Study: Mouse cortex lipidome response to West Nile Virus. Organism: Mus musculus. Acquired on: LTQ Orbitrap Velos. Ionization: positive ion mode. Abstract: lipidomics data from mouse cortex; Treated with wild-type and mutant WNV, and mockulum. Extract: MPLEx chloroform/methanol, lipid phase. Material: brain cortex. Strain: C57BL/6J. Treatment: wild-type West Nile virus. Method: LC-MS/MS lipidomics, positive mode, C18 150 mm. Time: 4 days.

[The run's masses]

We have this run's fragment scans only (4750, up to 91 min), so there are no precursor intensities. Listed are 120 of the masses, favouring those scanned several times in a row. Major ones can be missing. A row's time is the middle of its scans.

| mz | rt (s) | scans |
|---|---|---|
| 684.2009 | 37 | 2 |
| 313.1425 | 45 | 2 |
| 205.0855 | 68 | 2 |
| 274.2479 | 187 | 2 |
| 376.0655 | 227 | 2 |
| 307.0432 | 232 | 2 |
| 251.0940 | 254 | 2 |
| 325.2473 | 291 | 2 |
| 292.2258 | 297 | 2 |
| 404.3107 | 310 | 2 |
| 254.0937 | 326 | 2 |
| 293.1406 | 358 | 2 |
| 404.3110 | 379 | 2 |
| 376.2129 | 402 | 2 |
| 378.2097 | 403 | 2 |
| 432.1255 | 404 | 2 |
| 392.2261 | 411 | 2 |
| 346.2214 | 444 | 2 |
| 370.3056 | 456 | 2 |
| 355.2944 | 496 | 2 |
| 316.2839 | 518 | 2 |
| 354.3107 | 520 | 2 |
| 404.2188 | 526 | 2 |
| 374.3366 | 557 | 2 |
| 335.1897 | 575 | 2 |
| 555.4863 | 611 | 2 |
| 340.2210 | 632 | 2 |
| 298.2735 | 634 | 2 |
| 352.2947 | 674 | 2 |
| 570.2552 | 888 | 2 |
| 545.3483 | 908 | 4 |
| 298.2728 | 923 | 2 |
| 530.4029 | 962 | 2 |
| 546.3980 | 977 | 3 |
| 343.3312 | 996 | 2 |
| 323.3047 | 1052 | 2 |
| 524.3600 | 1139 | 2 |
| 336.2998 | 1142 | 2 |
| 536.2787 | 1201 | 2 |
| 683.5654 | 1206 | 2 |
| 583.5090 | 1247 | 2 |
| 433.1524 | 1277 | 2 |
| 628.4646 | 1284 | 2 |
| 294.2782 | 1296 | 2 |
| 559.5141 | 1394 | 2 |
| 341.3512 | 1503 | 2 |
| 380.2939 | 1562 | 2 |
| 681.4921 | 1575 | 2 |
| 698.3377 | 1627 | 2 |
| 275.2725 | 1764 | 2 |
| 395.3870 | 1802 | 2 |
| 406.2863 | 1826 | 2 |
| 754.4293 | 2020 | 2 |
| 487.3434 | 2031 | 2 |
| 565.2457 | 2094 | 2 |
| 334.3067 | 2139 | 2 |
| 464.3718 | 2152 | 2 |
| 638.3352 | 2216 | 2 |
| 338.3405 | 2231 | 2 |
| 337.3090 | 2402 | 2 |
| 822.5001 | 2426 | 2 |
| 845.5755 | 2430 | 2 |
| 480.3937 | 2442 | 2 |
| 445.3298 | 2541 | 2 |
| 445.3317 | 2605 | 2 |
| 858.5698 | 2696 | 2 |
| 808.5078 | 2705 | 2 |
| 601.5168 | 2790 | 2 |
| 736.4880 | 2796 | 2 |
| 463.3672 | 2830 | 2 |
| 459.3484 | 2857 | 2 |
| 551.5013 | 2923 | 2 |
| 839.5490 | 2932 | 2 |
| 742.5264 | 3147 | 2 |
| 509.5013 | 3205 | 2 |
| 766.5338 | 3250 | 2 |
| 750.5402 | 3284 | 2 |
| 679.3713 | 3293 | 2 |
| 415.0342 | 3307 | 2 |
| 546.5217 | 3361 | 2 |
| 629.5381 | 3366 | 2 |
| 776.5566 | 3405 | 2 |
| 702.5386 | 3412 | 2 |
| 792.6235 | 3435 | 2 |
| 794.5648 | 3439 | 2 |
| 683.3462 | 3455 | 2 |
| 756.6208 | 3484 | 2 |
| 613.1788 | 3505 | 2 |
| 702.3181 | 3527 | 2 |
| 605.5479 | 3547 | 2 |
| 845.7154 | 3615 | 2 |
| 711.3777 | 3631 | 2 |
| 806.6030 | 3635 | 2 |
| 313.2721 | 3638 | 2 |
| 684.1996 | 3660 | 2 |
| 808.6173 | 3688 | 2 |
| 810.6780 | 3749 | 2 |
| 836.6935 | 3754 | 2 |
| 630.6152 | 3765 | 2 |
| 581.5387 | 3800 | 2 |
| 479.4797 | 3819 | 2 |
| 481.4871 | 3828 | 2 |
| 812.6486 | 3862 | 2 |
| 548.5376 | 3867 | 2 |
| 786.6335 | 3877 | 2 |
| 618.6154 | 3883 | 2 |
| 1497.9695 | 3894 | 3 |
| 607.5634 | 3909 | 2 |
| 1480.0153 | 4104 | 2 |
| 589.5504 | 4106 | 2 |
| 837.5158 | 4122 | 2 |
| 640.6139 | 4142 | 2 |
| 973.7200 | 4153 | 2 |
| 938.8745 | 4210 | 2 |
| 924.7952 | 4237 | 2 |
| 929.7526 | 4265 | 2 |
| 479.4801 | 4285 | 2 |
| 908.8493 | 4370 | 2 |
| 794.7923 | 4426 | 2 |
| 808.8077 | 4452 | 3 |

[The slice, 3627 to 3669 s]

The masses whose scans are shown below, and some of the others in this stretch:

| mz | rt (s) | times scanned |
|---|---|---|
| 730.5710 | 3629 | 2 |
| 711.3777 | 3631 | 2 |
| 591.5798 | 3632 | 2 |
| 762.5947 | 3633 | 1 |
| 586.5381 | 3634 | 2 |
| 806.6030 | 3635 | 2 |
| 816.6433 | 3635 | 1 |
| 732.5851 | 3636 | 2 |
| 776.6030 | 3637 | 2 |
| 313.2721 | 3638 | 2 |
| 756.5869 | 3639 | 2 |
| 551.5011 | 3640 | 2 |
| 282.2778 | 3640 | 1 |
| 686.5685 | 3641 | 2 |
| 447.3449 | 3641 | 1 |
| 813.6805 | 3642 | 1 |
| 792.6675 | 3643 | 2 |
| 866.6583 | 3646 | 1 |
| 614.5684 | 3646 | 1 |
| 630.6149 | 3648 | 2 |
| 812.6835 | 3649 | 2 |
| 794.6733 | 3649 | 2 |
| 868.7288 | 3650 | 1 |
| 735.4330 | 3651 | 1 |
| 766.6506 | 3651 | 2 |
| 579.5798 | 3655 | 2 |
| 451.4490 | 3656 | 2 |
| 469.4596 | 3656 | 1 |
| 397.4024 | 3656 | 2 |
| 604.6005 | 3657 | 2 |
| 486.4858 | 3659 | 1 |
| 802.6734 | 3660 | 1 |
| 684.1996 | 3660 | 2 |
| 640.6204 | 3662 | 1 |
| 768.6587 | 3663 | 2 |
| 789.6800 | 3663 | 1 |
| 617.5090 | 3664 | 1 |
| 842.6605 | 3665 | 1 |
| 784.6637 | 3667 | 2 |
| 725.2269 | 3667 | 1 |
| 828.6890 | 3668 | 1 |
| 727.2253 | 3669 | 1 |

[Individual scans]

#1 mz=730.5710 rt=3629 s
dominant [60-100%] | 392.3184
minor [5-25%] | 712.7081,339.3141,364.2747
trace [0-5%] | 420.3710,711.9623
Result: Tentative composition C41H81NO7P+. (p = 0.55)

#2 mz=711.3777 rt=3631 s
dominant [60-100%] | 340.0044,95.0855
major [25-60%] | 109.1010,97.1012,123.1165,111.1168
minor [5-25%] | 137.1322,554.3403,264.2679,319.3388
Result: Small ions: 137.1322 C10H17+, 123.1165 C9H15+, 111.1168 C8H15+, 109.1010 C8H13+, 97.1012 C7H13+, 95.0855 C7H11+. No confident formula. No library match.

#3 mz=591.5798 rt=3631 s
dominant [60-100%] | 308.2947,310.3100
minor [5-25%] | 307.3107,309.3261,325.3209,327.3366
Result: [M+H]+ of C38H74N2O2; a weak lead is N-[2-[[(Z)-octadec-9-enoyl]amino]ethyl]octadecanamide, CCCCCCCCC=CCCCCCCCC(=O)NCCNC(=O)CCCCCCCCCCCCCCCCC or something close to it. (p = 0.64).
Assigned peaks:
307.3107 C20H39N2+
308.2947 C20H38NO+
309.3261 C20H41N2+
310.3100 C20H40NO+
325.3209 C20H41N2O+
327.3366 C20H43N2O+

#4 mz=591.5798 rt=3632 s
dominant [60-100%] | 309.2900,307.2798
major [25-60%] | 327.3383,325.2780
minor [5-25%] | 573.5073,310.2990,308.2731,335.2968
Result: Tentative composition C38H75N2O2+.

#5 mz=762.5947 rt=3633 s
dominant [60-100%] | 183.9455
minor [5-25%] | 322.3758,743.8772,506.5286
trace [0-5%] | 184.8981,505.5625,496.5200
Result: Tentative composition C42H85NO8P+. A better scan would help confirm this.

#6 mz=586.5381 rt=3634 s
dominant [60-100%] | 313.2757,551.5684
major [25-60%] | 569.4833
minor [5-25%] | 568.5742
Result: Tentative composition C35H72NO5+.

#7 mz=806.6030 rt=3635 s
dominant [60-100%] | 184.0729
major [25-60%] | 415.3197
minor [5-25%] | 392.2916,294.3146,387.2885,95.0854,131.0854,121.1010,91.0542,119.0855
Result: Tentative composition C47H85NO7P+. (p = 0.69).
Assigned peaks:
91.0542 C7H7+
95.0854 C7H11+
119.0855 C9H11+
121.1010 C9H13+
131.0854 C10H11+
184.0729 C5H15NO4P+
294.3146 C20H40N+
387.2885 C25H39O3+
392.2916 C20H43NO4P+
415.3197 C27H43O3+

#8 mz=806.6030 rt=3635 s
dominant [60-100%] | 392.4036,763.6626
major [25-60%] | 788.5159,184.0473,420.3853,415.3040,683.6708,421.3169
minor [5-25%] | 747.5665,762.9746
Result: Ion formula C47H85NO7P+; adduct and structure open. A better scan would help confirm this.

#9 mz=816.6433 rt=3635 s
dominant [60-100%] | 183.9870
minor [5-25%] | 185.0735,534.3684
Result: Tentative composition C46H91NO8P+. A better scan would help confirm this.

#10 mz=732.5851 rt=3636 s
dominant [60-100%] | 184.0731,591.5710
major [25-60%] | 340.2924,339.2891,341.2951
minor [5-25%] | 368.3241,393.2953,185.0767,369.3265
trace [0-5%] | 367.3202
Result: Tentative composition C41H83NO7P+. (p = 0.81). Likely class: Glycerophospholipids.
Assigned peaks:
184.0731 C5H15NO4P+
339.2891 C21H39O3+
367.3202 C23H43O3+
591.5710 C39H75O3+

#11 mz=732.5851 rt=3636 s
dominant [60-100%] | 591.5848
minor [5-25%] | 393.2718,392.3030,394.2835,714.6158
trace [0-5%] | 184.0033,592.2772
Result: Likely formula C41H82NO7P ([M+H]+, ion C41H83NO7P+). A better scan would help confirm this. (p = 0.75)

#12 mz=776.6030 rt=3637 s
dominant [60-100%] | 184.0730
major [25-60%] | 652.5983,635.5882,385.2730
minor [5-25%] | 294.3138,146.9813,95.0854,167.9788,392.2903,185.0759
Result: Precursor loses C2H8NO4P to 635.5882. Small ions: 95.0854 C7H11+. No confident formula. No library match.

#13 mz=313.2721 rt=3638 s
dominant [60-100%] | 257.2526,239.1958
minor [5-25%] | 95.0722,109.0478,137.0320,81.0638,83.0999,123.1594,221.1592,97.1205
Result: Tentative composition C19H37O3+. A better scan would help confirm this. Much of the strong signal is not assigned to this ion.

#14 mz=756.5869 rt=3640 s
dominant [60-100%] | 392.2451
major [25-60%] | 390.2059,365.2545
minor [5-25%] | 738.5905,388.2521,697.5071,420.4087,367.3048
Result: Ion formula C43H83NO7P+; adduct and structure open. (p = 0.98). Likely class: Glycerophospholipids. A better scan would help confirm this.
Assigned peaks:
392.2451 C23H37O3P+•

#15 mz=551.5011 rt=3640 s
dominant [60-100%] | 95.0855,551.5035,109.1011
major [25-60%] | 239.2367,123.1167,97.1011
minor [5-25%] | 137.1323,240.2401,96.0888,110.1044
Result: Ion formula C35H67O4+; adduct and structure open. (p = 1.00). Likely class: Glycerolipids.
Assigned peaks:
95.0855 C7H11+
97.1011 C7H13+
109.1011 C8H13+
123.1167 C9H15+
137.1323 C10H17+
239.2367 C16H31O+
551.5035 C35H67O4+ precursor

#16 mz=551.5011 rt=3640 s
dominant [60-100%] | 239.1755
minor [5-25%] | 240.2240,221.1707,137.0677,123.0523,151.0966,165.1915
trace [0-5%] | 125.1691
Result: Ion formula C35H67O4+; adduct and structure open. A better scan would help confirm this.

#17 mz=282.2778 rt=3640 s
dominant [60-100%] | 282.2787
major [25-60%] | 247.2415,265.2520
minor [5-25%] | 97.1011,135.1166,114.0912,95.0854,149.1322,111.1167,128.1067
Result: A weak lead: FA 18:1 amide, C18H35NO, [M+H]+. (p = 0.53).
Assigned peaks:
95.0854 C7H11+
97.1011 C7H13+
111.1167 C8H15+
114.0912 C6H12NO+
128.1067 C7H14NO+
135.1166 C10H15+
149.1322 C11H17+
247.2415 C18H31+
265.2520 C18H33O+
282.2787 C18H36NO+ precursor

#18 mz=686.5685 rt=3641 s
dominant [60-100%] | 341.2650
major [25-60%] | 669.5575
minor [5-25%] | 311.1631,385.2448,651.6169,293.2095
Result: Tentative composition C43H76NO5+. A better scan would help confirm this. Much of the strong signal is not assigned to this ion.

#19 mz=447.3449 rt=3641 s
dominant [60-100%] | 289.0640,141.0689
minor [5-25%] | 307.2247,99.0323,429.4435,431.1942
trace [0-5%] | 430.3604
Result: Tentative composition C28H47O4+. Much of the strong signal is not assigned to this ion.

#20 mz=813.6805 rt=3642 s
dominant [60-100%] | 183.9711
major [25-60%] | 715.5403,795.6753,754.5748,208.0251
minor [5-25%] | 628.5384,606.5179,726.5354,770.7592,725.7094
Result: Tentative composition C47H94N2O6P+. A better scan would help confirm this. Much of the strong signal is not assigned to this ion.

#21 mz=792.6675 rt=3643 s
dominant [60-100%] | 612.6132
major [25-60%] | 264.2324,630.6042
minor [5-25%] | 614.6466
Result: Ion formula C48H90NO7+; adduct and structure open. A better scan would help confirm this.

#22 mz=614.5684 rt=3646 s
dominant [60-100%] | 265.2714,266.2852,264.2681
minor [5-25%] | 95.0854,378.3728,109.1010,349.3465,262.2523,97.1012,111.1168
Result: Tentative composition C37H76NO5+. A better scan would help confirm this. (p = 0.70).
Assigned peaks:
95.0854 C7H11+
97.1012 C7H13+
109.1010 C8H13+
111.1168 C8H15+
262.2523 C18H32N+
264.2681 C18H34N+
266.2852 C18H36N+

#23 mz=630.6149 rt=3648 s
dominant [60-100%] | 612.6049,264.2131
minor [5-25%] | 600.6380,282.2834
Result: Tentative composition C42H80NO2+. (p = 0.77).
Assigned peaks:
612.6049 C42H78NO+

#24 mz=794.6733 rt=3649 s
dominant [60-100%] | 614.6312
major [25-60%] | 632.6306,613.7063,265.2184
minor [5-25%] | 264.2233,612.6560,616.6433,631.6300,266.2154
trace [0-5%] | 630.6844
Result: Tentative composition C48H90NO7+. What was isolated is the M+2 isotope of that ion.

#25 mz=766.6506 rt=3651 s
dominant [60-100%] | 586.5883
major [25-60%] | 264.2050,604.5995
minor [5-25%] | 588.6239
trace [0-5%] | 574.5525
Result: Ion formula C46H88NO7+; adduct and structure open. A better scan would help confirm this.

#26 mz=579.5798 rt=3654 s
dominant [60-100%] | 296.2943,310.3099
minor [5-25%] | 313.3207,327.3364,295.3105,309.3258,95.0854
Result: [M+H]+ of C37H74N2O2; probably N-[2-(heptadecanoylamino)ethyl]octadecanamide, CCCCCCCCCCCCCCCCCC(=O)NCCNC(=O)CCCCCCCCCCCCCCCC or a near isomer. (p = 0.74). Likely class: Fatty Acyls.
Assigned peaks:
95.0854 C7H11+
295.3105 C19H39N2+
296.2943 C19H38NO+
309.3258 C20H41N2+
310.3099 C20H40NO+
313.3207 C19H41N2O+
327.3364 C20H43N2O+

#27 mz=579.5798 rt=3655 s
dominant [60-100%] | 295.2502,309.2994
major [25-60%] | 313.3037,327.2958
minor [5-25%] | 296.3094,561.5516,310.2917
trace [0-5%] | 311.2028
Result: Ion formula C37H75N2O2+; adduct and structure open. A better scan would help confirm this. Much of the strong signal is not assigned to this ion.

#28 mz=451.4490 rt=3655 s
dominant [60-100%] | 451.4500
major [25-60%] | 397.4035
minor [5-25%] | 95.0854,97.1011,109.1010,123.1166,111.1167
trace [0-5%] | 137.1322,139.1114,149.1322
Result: Tentative composition C30H59O2+. Another ion of the same compound would help confirm this. (p = 0.54).
Assigned peaks:
95.0854 C7H11+
97.1011 C7H13+
109.1010 C8H13+
111.1167 C8H15+
123.1166 C9H15+
137.1322 C10H17+
139.1114 C9H15O+
149.1322 C11H17+
397.4035 C26H53O2+
451.4500 C30H59O2+ precursor

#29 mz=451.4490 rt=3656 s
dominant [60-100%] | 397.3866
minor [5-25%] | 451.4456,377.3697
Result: Tentative composition C30H59O2+. Another ion of the same compound would help confirm this. Much of the strong signal is not assigned to this ion.

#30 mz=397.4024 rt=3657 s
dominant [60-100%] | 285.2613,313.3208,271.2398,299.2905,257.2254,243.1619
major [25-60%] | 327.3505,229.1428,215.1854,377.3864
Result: Tentative composition C26H53O2+. Much of the strong signal is not assigned to this ion.

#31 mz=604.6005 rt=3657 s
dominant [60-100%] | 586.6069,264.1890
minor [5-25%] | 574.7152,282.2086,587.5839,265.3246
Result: Ion formula C40H78NO2+; adduct and structure open. A better scan would help confirm this. Much of the strong signal is not assigned to this ion.

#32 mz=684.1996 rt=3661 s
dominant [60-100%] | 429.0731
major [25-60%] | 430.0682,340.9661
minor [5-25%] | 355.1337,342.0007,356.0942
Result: Reads as siloxane background ion. A better scan would help confirm this. (p = 0.93)

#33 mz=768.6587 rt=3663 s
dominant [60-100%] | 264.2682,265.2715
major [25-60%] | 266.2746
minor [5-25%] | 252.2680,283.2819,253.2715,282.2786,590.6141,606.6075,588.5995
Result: Tentative composition C46H88NO7+. What was isolated is the M+2 isotope of that ion.

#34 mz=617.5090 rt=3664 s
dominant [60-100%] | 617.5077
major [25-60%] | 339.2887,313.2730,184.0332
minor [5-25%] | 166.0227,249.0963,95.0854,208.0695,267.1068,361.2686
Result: Likely formula C37H70O5 ([M+Na]+, ion C37H70NaO5+). (p = 0.97). Likely class: Glycerolipids.
Assigned peaks:
95.0854 C7H11+
313.2730 C19H37O3+
339.2887 C21H39O3+
617.5077 C37H70NaO5+ precursor

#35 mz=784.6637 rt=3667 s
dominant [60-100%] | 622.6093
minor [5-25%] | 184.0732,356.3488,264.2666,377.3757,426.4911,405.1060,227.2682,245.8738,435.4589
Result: A weak lead: HexCer 40:0;O3, C46H91NO9, [M+H-H2O]+. A better scan would help confirm this. (p = 0.69).
Assigned peaks:
377.3757 C26H49O+
622.6093 C40H80NO3+

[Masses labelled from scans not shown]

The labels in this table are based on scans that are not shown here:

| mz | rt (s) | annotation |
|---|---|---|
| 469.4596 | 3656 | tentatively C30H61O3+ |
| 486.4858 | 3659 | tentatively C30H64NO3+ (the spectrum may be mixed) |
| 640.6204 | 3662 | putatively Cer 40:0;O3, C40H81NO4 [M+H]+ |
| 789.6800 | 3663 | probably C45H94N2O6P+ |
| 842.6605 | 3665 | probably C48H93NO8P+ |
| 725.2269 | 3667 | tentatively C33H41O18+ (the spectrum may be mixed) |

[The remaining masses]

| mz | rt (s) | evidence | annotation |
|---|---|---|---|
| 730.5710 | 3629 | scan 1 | tentatively C41H81NO7P+ |
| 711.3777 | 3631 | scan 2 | unassigned |
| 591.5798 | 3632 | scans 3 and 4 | tentatively N-[2-[[(Z)-octadec-9-enoyl]amino]ethyl]octadecanamide or an isomer, C38H74N2O2 [M+H]+, usually a lab contaminant |
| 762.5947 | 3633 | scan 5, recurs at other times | tentatively C42H85NO8P+ (perhaps background, or a peak's tail) |
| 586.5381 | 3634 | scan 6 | tentatively C35H72NO5+ |
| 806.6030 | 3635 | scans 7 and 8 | tentatively C47H85NO7P+ |
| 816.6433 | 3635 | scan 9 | tentatively C46H91NO8P+ |
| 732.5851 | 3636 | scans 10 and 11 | probably C41H82NO7P [M+H]+ |
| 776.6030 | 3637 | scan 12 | unassigned |
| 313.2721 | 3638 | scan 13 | tentatively C19H37O3+ (the spectrum may be mixed) |
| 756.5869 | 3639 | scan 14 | probably C43H83NO7P+ |
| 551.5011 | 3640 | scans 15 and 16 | C35H67O4+ |
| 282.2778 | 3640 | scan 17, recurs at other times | tentatively FA 18:1 amide, C18H35NO [M+H]+, usually a lab contaminant (perhaps background, or a peak's tail) |
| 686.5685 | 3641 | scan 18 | tentatively C43H76NO5+ (the spectrum may be mixed) |
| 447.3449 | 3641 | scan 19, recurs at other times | tentatively C28H47O4+ (the spectrum may be mixed) (perhaps background, or a peak's tail) |
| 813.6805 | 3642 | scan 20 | tentatively C47H94N2O6P+ (the spectrum may be mixed) |
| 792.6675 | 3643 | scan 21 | probably C48H90NO7+ |
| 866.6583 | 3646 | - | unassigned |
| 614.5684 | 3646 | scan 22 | tentatively C37H76NO5+ |
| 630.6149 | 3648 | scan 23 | tentatively C42H80NO2+ |
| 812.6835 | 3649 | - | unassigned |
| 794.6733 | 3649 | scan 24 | perhaps an isotope peak of C48H90NO7+ |
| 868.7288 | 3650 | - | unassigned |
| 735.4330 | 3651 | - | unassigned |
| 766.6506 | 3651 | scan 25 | probably C46H88NO7+ |
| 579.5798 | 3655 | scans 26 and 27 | likely N-[2-(heptadecanoylamino)ethyl]octadecanamide or an isomer, C37H74N2O2 [M+H]+, usually a lab contaminant |
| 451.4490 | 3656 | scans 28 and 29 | tentatively C30H59O2+ |
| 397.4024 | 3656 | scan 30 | tentatively C26H53O2+ (the spectrum may be mixed) |
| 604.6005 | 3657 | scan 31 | probably C40H78NO2+ (the spectrum may be mixed) |
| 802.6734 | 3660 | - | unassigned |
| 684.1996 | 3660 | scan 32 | probably a siloxane background ion |
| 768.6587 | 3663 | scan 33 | perhaps an isotope peak of C46H88NO7+ |
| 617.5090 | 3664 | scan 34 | probably C37H70O5 [M+Na]+ |
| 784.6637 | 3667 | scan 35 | tentatively HexCer 40:0;O3, C46H91NO9 [M+H-H2O]+ |
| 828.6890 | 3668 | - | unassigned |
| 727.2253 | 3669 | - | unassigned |